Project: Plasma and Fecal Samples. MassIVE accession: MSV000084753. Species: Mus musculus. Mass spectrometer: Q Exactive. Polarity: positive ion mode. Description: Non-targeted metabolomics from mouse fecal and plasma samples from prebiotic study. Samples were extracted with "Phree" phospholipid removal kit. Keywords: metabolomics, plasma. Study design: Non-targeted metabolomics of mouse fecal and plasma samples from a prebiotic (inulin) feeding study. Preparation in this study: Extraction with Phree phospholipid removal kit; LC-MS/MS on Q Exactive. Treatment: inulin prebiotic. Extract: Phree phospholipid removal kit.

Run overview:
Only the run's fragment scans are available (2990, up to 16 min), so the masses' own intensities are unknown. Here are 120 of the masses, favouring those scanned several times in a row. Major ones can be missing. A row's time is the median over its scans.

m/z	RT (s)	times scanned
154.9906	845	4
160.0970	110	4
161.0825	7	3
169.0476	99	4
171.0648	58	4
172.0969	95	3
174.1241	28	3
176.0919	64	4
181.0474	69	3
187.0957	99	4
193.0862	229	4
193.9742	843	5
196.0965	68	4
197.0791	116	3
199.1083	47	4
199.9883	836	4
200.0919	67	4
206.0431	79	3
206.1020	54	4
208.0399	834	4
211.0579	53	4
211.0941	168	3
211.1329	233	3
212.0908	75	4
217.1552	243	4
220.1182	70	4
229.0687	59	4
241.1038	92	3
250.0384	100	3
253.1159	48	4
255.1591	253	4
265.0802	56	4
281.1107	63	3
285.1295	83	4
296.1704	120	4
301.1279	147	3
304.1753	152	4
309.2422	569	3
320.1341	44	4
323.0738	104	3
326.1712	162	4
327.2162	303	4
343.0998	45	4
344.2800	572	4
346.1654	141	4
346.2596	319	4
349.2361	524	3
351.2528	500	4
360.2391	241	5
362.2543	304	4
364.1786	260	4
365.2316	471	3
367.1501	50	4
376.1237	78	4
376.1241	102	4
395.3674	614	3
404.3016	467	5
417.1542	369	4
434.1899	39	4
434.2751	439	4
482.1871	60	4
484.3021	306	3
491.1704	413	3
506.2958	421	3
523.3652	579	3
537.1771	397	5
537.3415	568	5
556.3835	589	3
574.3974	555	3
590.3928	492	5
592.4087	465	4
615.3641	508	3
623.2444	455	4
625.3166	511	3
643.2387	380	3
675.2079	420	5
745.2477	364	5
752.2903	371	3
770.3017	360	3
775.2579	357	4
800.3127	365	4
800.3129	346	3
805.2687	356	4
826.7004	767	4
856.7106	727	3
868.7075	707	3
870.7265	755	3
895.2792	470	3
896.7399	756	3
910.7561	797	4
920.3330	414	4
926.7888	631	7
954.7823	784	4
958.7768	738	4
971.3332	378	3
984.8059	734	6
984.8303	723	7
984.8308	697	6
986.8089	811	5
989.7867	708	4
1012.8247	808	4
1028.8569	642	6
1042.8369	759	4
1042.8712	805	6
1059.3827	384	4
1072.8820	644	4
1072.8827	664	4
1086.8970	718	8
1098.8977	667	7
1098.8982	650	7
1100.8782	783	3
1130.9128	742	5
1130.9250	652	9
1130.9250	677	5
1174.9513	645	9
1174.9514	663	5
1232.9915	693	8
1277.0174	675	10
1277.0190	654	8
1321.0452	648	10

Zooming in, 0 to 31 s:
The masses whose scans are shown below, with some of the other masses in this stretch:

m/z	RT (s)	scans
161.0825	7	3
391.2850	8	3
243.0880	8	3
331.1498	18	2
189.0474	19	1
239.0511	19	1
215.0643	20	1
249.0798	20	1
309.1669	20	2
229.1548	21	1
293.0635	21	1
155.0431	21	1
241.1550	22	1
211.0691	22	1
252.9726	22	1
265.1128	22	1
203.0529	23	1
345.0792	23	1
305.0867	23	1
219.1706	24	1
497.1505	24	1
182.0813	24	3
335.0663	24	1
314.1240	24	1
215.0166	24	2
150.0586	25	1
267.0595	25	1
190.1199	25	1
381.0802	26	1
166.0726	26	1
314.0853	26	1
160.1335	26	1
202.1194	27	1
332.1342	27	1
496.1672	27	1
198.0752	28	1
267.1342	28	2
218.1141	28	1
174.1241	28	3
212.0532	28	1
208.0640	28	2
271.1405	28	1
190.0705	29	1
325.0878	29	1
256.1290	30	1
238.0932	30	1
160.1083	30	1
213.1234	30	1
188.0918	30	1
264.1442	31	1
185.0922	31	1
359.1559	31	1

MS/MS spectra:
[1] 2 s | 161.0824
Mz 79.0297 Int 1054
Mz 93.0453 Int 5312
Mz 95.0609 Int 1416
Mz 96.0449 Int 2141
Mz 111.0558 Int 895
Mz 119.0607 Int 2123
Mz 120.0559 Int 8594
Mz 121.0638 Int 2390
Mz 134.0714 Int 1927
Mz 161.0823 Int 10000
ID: Composition C8H9N4+; not identified further. Confidence 1.00.
Peak formulas, by exact mass:
- 161.0823 C8H9N4+ (precursor)
- 134.0714 C7H8N3+ (loss of HCN)
- 121.0638 C6H7N3+•
- 120.0559 C6H6N3+ (loss of C2H3N)
- 119.0607 C7H7N2+ (loss of CH2N2)
- 95.0609 C5H7N2+ (loss of C3H2N2)
- 93.0453 C5H5N2+ (loss of C3H4N2)
- 79.0297 C4H3N2+ (loss of C4H6N2)

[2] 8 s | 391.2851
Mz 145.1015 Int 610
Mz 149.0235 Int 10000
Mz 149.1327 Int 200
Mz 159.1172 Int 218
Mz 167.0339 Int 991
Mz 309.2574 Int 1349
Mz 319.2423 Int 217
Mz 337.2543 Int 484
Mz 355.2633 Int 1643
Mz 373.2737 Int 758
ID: Formula C24H38O4, ion [M+H]+. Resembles 12-Ketolithocholic acid (CC(CCC(=O)O)C1CCC2C3CCC4CC(O)CCC4(C)C3CC(=O)C12C) but not peak for peak; possibly an isomer. Belongs to Steroids and steroid derivatives.
Peak formulas, by exact mass:
- 373.2737 C24H37O3+ (loss of H2O)
- 355.2633 C24H35O2+ (loss of 2 H2O)
- 337.2543 C24H33O+ (loss of 3 H2O)
- 319.2423 C24H31+
- 309.2574 C23H33+
- 167.0339 C8H7O4+
- 159.1172 C12H15+
- 149.1327 C11H17+
- 149.0235 C8H5O3+
- 145.1015 C11H13+

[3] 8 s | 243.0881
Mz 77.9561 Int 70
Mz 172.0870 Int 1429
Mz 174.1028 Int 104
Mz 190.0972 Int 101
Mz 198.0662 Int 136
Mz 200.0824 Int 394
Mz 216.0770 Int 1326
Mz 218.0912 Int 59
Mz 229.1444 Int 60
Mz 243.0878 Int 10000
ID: C12H10N4O2, seen as [M+H]+. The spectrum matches lumichrome, Cc1cc2nc3nc(O)nc(O)c3nc2cc1C (MSI level 2). A positional isomer or stereoisomer could give the same spectrum. Belongs to Pteridines and derivatives.
Peak formulas, by exact mass:
- 243.0878 C12H11N4O2+ (precursor)
- 216.0770 C11H10N3O2+ (loss of HCN)
- 200.0824 C11H10N3O+ (loss of HNCO)
- 198.0662 C11H8N3O+ (loss of CH3NO)
- 172.0870 C10H10N3+ (loss of C2HNO2)

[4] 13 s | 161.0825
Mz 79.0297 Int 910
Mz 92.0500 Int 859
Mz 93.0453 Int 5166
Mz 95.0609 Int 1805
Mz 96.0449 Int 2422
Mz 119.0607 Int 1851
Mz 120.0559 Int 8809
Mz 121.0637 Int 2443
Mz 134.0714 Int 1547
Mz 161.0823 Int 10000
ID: Composition C8H9N4+; not identified further. Confidence 1.00.
Peak formulas, by exact mass:
- 161.0823 C8H9N4+ (precursor)
- 134.0714 C7H8N3+ (loss of HCN)
- 121.0637 C6H7N3+•
- 120.0559 C6H6N3+ (loss of C2H3N)
- 119.0607 C7H7N2+ (loss of CH2N2)
- 95.0609 C5H7N2+ (loss of C3H2N2)
- 93.0453 C5H5N2+ (loss of C3H4N2)
- 92.0500 C6H6N+ (loss of C2H3N3)
- 79.0297 C4H3N2+ (loss of C4H6N2)

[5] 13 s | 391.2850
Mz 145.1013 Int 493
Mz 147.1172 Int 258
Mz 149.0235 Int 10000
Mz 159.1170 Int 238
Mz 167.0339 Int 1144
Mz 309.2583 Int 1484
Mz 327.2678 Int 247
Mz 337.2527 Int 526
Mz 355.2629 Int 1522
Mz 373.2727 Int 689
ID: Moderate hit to 12-Ketolithocholic acid, CC(CCC(=O)O)C1CCC2C3CCC4CC(O)CCC4(C)C3CC(=O)C12C; C24H38O4 as [M+H]+. The formula is firmer than the structure. Compound class: Lipids and lipid-like molecules > Steroids and steroid derivatives.
Peak formulas, by exact mass:
- 355.2629 C24H35O2+ (loss of 2 H2O)
- 337.2527 C24H33O+ (loss of 3 H2O)
- 327.2678 C23H35O+ (loss of CH2O2 + H2O)
- 309.2583 C23H33+
- 167.0339 C8H7O4+
- 159.1170 C12H15+
- 149.0235 C8H5O3+
- 147.1172 C11H15+
- 145.1013 C11H13+

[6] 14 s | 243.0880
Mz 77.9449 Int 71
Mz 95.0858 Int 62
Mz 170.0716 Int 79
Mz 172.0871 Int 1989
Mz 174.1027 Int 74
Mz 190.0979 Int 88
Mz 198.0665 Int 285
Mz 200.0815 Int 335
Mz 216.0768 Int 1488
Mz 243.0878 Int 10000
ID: Putatively lumichrome (C12H10N4O2, [M+H]+): c1c(C)c(C)cc2nc3nc(O)nc(O)c3nc12. Compound class: Pteridines and derivatives.
Peak formulas, by exact mass:
- 243.0878 C12H11N4O2+ (precursor)
- 216.0768 C11H10N3O2+ (loss of HCN)
- 200.0815 C11H10N3O+ (loss of HNCO)
- 198.0665 C11H8N3O+ (loss of CH3NO)
- 172.0871 C10H10N3+ (loss of C2HNO2)

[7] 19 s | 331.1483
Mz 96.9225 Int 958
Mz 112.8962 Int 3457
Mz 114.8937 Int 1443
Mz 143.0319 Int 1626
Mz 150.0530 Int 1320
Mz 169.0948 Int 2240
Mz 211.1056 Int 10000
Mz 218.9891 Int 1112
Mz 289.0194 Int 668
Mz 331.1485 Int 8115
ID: Likely fructosyl-lysine, NC(CCCCNCC(=O)C(O)C(O)C(O)CO)C(=O)O (C12H24N2O7, [M+Na]+). Confidence 0.76. Class: Carboxylic acids and derivatives. Another ion of the same compound would help confirm this.
Peak formulas, by exact mass:
- 331.1485 C12H24N2NaO7+ (precursor)
- 211.1056 C8H16N2NaO3+
- 169.0948 C6H14N2NaO2+
- 150.0530 C6H9NNaO2+
- 143.0319 C4H8NaO4+

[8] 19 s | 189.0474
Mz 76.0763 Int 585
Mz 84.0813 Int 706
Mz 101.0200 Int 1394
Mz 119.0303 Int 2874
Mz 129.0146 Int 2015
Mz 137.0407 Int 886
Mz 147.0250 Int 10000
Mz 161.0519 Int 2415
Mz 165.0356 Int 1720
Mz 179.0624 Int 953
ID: Reads as magnesium adduct ion (MgC3H9N4O4+). Confidence 0.70.

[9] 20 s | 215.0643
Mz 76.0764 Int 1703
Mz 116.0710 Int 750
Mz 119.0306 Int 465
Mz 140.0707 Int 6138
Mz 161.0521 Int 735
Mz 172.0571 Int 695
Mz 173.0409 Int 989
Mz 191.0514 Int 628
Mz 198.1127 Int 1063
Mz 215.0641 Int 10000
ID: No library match. No confident formula. Small ions: 116.0710 C5H10NO2+, 76.0764 C3H10NO+.

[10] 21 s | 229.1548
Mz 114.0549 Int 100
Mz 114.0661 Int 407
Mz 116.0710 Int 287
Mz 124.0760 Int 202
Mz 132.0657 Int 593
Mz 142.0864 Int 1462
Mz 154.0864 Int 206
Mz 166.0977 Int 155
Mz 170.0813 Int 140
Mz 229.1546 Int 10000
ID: Likely formula C11H20N2O3 ([M+H]+, ion C11H21N2O3+). Confidence 0.85.
Peak formulas, by exact mass:
- 229.1546 C11H21N2O3+ (precursor)
- 170.0813 C8H12NO3+ (loss of C3H9N)
- 154.0864 C8H12NO2+ (loss of C3H9NO)
- 142.0864 C7H12NO2+ (loss of C4H9NO)
- 132.0657 C5H10NO3+ (loss of C6H11N)
- 124.0760 C7H10NO+
- 116.0710 C5H10NO2+
- 114.0549 C5H8NO2+

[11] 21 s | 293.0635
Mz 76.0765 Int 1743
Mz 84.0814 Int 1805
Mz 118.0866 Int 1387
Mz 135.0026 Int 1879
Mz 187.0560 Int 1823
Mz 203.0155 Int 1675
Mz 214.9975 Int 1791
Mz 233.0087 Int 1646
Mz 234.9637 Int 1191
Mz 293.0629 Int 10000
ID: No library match. No confident formula. Small ions: 118.0866 C5H12NO2+, 84.0814 C5H10N+, 76.0765 C3H10NO+. Commonly read as 84.0814 (lysine or pipecolate immonium), though other structures fit.

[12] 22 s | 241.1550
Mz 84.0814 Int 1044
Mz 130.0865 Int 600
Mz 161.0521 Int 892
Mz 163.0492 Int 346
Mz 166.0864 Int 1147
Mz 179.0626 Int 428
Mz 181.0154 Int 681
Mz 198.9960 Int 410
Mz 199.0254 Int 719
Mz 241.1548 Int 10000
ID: Best ion formula, uncertain: C12H21N2O3+.

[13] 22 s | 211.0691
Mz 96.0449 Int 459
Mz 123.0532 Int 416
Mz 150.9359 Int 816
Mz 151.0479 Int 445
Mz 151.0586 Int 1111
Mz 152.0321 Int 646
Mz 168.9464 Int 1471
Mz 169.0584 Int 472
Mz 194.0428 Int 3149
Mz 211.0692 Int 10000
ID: Best ion formula, uncertain: C7H12N2NaO4+. Confidence 0.86.
Peak formulas, by exact mass:
- 211.0692 C7H12N2NaO4+ (precursor)
- 194.0428 C7H9NNaO4+ (loss of NH3)
- 169.0584 C5H10N2NaO3+ (loss of C2H2O)
- 152.0321 C5H7NNaO3+ (loss of C2H5NO)
- 151.0479 C5H8N2NaO2+ (loss of C2H4O2)
- 123.0532 C4H8N2NaO+ (loss of C3H4O3)
- 96.0449 C5H6NO+

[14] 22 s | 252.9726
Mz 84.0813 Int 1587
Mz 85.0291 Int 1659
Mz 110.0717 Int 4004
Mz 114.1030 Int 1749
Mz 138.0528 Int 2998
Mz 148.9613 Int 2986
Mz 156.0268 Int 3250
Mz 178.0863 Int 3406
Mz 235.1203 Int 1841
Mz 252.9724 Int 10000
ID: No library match. No confident formula.

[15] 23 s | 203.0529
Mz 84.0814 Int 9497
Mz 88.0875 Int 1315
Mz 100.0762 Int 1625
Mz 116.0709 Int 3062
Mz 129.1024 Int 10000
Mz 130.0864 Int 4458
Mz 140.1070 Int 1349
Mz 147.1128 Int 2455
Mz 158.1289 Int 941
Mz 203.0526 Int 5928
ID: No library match. No confident formula.

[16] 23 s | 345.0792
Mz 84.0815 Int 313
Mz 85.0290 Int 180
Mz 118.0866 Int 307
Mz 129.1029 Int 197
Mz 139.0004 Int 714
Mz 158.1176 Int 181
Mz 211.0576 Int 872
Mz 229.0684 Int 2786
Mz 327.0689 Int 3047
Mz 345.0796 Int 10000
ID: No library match. No confident formula. Precursor loses H2O to 327.0689. Small ions: 129.1029 C6H13N2O+, 118.0866 C5H12NO2+, 85.0290 C4H5O2+, 84.0815 C5H10N+.

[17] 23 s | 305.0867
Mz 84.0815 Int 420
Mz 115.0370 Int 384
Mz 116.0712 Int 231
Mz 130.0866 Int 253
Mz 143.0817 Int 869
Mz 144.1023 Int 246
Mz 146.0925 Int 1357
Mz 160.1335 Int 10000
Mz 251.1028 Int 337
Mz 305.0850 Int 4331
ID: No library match. No confident formula. Small ions: 146.0925 C5H12N3O2+, 143.0817 C6H11N2O2+.

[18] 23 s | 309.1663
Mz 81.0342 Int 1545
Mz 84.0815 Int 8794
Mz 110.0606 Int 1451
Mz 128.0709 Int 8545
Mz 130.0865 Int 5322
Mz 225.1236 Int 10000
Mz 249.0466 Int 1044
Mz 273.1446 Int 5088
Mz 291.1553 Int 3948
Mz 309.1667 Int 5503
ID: Elutes with scan 7, and the two masses fit one molecule, C12H24N2O7, as [M+Na]+ there and [M+H]+ here. Level 3: C12H24N2O7 | [M+H]+ | fructosyl-lysine or isomer | NC(CCCCNCC(=O)C(O)C(O)C(O)CO)C(=O)O. Class: Carboxylic acids and derivatives.
Peak formulas, by exact mass:
- 309.1667 C12H25N2O7+ (precursor)
- 291.1553 C12H23N2O6+ (loss of H2O)
- 273.1446 C12H21N2O5+ (loss of 2 H2O)
- 225.1236 C11H17N2O3+
- 130.0865 C6H12NO2+
- 128.0709 C6H10NO2+
- 110.0606 C6H8NO+
- 84.0815 C5H10N+
- 81.0342 C5H5O+

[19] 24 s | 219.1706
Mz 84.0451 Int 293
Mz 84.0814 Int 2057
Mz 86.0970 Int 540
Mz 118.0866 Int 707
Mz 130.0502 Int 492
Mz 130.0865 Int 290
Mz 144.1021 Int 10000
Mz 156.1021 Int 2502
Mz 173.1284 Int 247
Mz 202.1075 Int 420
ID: Composition C10H23N2O3+; not identified further. Confidence 0.99.
Peak formulas, by exact mass:
- 156.1021 C8H14NO2+
- 144.1021 C7H14NO2+ (loss of C3H9NO)
- 118.0866 C5H12NO2+
- 86.0970 C5H12N+
- 84.0814 C5H10N+

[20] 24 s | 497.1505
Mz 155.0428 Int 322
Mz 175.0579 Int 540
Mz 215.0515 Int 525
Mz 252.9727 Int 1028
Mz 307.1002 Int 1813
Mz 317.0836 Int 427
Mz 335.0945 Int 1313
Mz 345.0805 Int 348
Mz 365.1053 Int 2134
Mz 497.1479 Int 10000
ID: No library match. No confident formula.

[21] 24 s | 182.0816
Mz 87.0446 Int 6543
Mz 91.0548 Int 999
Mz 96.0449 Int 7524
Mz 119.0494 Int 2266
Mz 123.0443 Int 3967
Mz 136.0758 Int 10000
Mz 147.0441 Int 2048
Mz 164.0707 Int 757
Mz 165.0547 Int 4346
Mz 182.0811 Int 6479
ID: Composition C9H12NO3+; not identified further. Confidence 1.00.
Peak formulas, by exact mass:
- 182.0811 C9H12NO3+ (precursor)
- 165.0547 C9H9O3+ (loss of NH3)
- 164.0707 C9H10NO2+ (loss of H2O)
- 147.0441 C9H7O2+ (loss of H2O + NH3)
- 136.0758 C8H10NO+ (loss of CH2O2)
- 123.0443 C7H7O2+ (loss of C2H5NO)
- 119.0494 C8H7O+ (loss of CH5NO2)
- 96.0449 C5H6NO+ (loss of C4H6O2)
- 91.0548 C7H7+ (loss of C2H5NO3)
- 87.0446 C4H7O2+ (loss of C5H5NO)

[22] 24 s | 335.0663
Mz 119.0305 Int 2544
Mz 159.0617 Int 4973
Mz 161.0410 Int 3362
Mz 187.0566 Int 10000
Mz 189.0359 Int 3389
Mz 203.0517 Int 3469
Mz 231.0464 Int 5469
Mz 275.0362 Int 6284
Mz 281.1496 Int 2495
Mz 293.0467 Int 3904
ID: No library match. No confident formula.

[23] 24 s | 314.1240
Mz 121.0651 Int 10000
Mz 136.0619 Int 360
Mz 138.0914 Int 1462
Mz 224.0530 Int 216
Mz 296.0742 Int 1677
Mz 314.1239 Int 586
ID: [M+H]+ of C14H19NO7; a weak lead is Tyramine glucuronide, NCCc1ccc(OC2OC(C(=O)O)C(O)C(O)C2O)cc1 or something close to it. Confidence 0.61. Class: Organooxygen compounds.
Peak formulas, by exact mass:
- 314.1239 C14H20NO7+ (precursor)
- 138.0914 C8H12NO+
- 121.0651 C8H9O+
Candidates for C14H19NO7 [M+H]+, with the chance of each:
- Tyramine glucuronide, NCCc1ccc(OC2OC(C(=O)O)C(O)C(O)C2O)cc1 (15%)
- other (85%)

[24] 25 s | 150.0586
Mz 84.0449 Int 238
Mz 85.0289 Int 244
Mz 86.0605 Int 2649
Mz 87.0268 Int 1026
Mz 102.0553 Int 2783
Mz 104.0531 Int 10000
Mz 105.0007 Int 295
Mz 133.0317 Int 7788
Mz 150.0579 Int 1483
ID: Likely Methionine, CSCCC(N)C(=O)O (C5H11NO2S, [M+H]+). Confidence 0.90. Class: Carboxylic acids and derivatives.
Peak formulas, by exact mass:
- 150.0579 C5H12NO2S+ (precursor)
- 133.0317 C5H9O2S+ (loss of NH3)
- 104.0531 C4H10NS+ (loss of CH2O2)
- 102.0553 C4H8NO2+ (loss of CH4S)
- 87.0268 C4H7S+ (loss of CH5NO2)
- 86.0605 C4H8NO+ (loss of CH4OS)
Candidates for C5H11NO2S [M+H]+, with the chance of each:
- Methionine, CSCCC(N)C(=O)O (90%)
- other (10%)

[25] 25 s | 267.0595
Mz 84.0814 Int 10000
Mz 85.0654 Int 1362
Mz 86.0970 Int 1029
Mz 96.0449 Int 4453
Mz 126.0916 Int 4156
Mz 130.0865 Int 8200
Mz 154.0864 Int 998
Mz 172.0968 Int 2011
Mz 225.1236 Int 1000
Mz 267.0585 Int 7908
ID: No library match. No confident formula. Small ions: 96.0449 C5H6NO+, 85.0654 C5H9O+, 84.0814 C5H10N+. Commonly read as 84.0814 (lysine or pipecolate immonium), though other structures fit.

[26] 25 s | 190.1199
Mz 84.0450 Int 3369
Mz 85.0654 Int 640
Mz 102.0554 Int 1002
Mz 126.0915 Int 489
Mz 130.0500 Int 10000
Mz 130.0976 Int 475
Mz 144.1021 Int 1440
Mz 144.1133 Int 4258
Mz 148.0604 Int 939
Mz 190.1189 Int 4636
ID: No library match. No confident formula. Small ions: 144.1133 C6H14N3O+, 144.1021 C7H14NO2+, 130.0500 C5H8NO3+, 102.0554 C4H8NO2+, 85.0654 C5H9O+, 84.0450 C4H6NO+. Commonly read as 84.0450 (glutamate or glutamine fragment), though other structures fit.

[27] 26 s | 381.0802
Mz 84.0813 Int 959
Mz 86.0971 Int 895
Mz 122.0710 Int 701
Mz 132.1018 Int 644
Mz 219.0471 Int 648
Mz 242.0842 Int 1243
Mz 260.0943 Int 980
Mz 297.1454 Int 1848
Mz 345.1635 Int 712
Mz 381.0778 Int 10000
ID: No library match. No confident formula. Small ions: 122.0710 C6H8N3+, 86.0971 C5H12N+, 84.0813 C5H10N+. Commonly read as 86.0971 (leucine or isoleucine immonium), 84.0813 (lysine or pipecolate immonium), though other structures fit.

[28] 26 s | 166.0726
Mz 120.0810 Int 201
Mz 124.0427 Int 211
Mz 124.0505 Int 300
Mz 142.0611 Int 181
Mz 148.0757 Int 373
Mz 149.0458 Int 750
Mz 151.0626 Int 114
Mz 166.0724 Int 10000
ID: Likely formula C6H7N5O ([M+H]+, ion C6H8N5O+).

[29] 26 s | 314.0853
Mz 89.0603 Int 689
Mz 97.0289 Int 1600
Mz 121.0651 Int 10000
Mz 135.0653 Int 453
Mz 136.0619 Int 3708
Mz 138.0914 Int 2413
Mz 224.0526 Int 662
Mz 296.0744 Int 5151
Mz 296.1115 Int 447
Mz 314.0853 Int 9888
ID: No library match. No confident formula. Precursor loses H2O to 296.0744. Small ions: 138.0914 C8H12NO+, 136.0619 C5H6N5+, 121.0651 C8H9O+, 97.0289 C5H5O2+, 89.0603 C4H9O2+. Commonly read as 136.0619 (protonated adenine), though other structures fit.

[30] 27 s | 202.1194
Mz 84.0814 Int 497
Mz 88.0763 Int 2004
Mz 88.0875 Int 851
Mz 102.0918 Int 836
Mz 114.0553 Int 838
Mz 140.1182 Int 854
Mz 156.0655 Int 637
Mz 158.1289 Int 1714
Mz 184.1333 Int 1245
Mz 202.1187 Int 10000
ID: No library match. No confident formula. Precursor loses CO2 to 158.1289. Small ions: 158.1289 C7H16N3O+, 156.0655 C7H10NO3+, 140.1182 C7H14N3+, 114.0553 C5H8NO2+, 102.0918 C5H12NO+, 88.0875 C3H10N3+, 88.0763 C4H10NO+, 84.0814 C5H10N+. Commonly read as 84.0814 (lysine or pipecolate immonium), though other structures fit.

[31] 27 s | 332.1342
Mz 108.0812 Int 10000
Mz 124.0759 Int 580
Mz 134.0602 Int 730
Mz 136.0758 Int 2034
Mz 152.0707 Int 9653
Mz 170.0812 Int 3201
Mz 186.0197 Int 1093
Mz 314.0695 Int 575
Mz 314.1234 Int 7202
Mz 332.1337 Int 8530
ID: [M+H]+ of C14H21NO8; a weak lead is Pyridoxine + O-Hex, Cc1ncc(COC2OC(CO)C(O)C(O)C2O)c(CO)c1O or something close to it. Confidence 0.67. Class: Pyridines and derivatives.
Peak formulas, by exact mass:
- 332.1337 C14H22NO8+ (precursor)
- 314.1234 C14H20NO7+ (loss of H2O)
- 170.0812 C8H12NO3+
- 152.0707 C8H10NO2+
- 136.0758 C8H10NO+
- 134.0602 C8H8NO+
- 124.0759 C7H10NO+
- 108.0812 C7H10N+
Candidates for C14H21NO8 [M+H]+, with the chance of each:
- Pyridoxine + O-Hex, Cc1ncc(COC2OC(CO)C(O)C(O)C2O)c(CO)c1O (24%)
- Cc1ncc(COCC2OC(O)C(O)C(O)C2O)c(CO)c1O (6%)
- Cc1ncc(COC2(CO)OC(CO)C(O)C2O)c(CO)c1O (4%)
- other (66%)

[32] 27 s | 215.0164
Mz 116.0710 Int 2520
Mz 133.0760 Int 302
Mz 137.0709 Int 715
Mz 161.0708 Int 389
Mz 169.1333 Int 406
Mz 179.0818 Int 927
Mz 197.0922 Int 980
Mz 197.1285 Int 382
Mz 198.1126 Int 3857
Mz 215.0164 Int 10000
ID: Best ion formula, uncertain: C6H8NaO7+. Another ion of the same compound would help confirm this.

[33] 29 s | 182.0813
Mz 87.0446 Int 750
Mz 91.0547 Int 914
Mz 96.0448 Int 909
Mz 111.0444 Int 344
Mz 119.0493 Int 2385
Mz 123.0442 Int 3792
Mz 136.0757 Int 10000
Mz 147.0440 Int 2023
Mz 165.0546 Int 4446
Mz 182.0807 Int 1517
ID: Composition C9H12NO3+; not identified further. Confidence 1.00. Class: Carboxylic acids and derivatives.
Peak formulas, by exact mass:
- 182.0807 C9H12NO3+ (precursor)
- 165.0546 C9H9O3+ (loss of NH3)
- 147.0440 C9H7O2+ (loss of H2O + NH3)
- 136.0757 C8H10NO+ (loss of CH2O2)
- 123.0442 C7H7O2+ (loss of C2H5NO)
- 119.0493 C8H7O+ (loss of CH5NO2)
- 96.0448 C5H6NO+ (loss of C4H6O2)
- 91.0547 C7H7+ (loss of C2H5NO3)
- 87.0446 C4H7O2+ (loss of C5H5NO)

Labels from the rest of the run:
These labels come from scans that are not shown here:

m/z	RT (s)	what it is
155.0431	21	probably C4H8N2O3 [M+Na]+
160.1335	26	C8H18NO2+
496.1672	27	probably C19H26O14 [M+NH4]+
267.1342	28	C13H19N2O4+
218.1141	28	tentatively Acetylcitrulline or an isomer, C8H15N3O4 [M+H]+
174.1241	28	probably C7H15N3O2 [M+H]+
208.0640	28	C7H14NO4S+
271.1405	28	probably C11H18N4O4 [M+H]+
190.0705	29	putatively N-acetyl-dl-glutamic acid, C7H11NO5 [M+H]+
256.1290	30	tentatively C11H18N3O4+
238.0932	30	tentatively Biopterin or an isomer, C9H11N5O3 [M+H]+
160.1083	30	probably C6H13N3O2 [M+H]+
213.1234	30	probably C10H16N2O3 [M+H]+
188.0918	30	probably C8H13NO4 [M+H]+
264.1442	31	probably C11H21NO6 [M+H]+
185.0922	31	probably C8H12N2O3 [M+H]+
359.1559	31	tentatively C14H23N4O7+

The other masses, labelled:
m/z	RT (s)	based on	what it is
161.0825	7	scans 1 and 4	C8H9N4+
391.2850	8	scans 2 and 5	tentatively 12-Ketolithocholic acid or an isomer, C24H38O4 [M+H]+
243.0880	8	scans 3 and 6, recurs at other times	putatively lumichrome, C12H10N4O2 [M+H]+ (perhaps background, or a peak's tail)
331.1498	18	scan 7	likely fructosyl-lysine, C12H24N2O7 [M+Na]+
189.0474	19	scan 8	probably a magnesium adduct ion
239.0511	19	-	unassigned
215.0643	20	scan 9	unassigned
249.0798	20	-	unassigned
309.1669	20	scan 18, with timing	probably [M+H]+ of the molecule that gives 331.1498 (likely fructosyl-lysine)
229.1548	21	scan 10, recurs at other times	probably C11H20N2O3 [M+H]+ (perhaps background, or a peak's tail)
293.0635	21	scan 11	unassigned
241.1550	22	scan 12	tentatively C12H21N2O3+
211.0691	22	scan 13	tentatively C7H12N2NaO4+
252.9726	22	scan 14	unassigned
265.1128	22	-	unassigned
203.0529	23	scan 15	unassigned
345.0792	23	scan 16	unassigned
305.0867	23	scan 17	unassigned
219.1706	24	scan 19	C10H23N2O3+
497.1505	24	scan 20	unassigned
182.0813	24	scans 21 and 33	C9H12NO3+
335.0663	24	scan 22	unassigned
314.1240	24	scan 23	tentatively Tyramine glucuronide or an isomer, C14H19NO7 [M+H]+
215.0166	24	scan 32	tentatively C6H8NaO7+
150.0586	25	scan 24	likely Methionine, C5H11NO2S [M+H]+
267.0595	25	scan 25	unassigned
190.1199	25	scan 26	unassigned
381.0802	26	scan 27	unassigned
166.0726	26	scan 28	probably C6H7N5O [M+H]+
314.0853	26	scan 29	unassigned
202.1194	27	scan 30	unassigned
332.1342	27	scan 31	tentatively Pyridoxine + O-Hex or an isomer, C14H21NO8 [M+H]+
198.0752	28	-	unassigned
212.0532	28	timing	probably [M+Na]+ of the molecule that gives 190.0705 (putatively N-acetyl-dl-glutamic acid)
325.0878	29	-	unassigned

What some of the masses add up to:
- At 18 s, 2 masses probably come from one molecule, likely fructosyl-lysine (C12H24N2O7): 331.1498 [M+Na]+ and 309.1669 [M+H]+.
- At 29 s, 2 masses probably come from one molecule, putatively N-acetyl-dl-glutamic acid (C7H11NO5): 190.0705 [M+H]+ and 212.0532 [M+Na]+.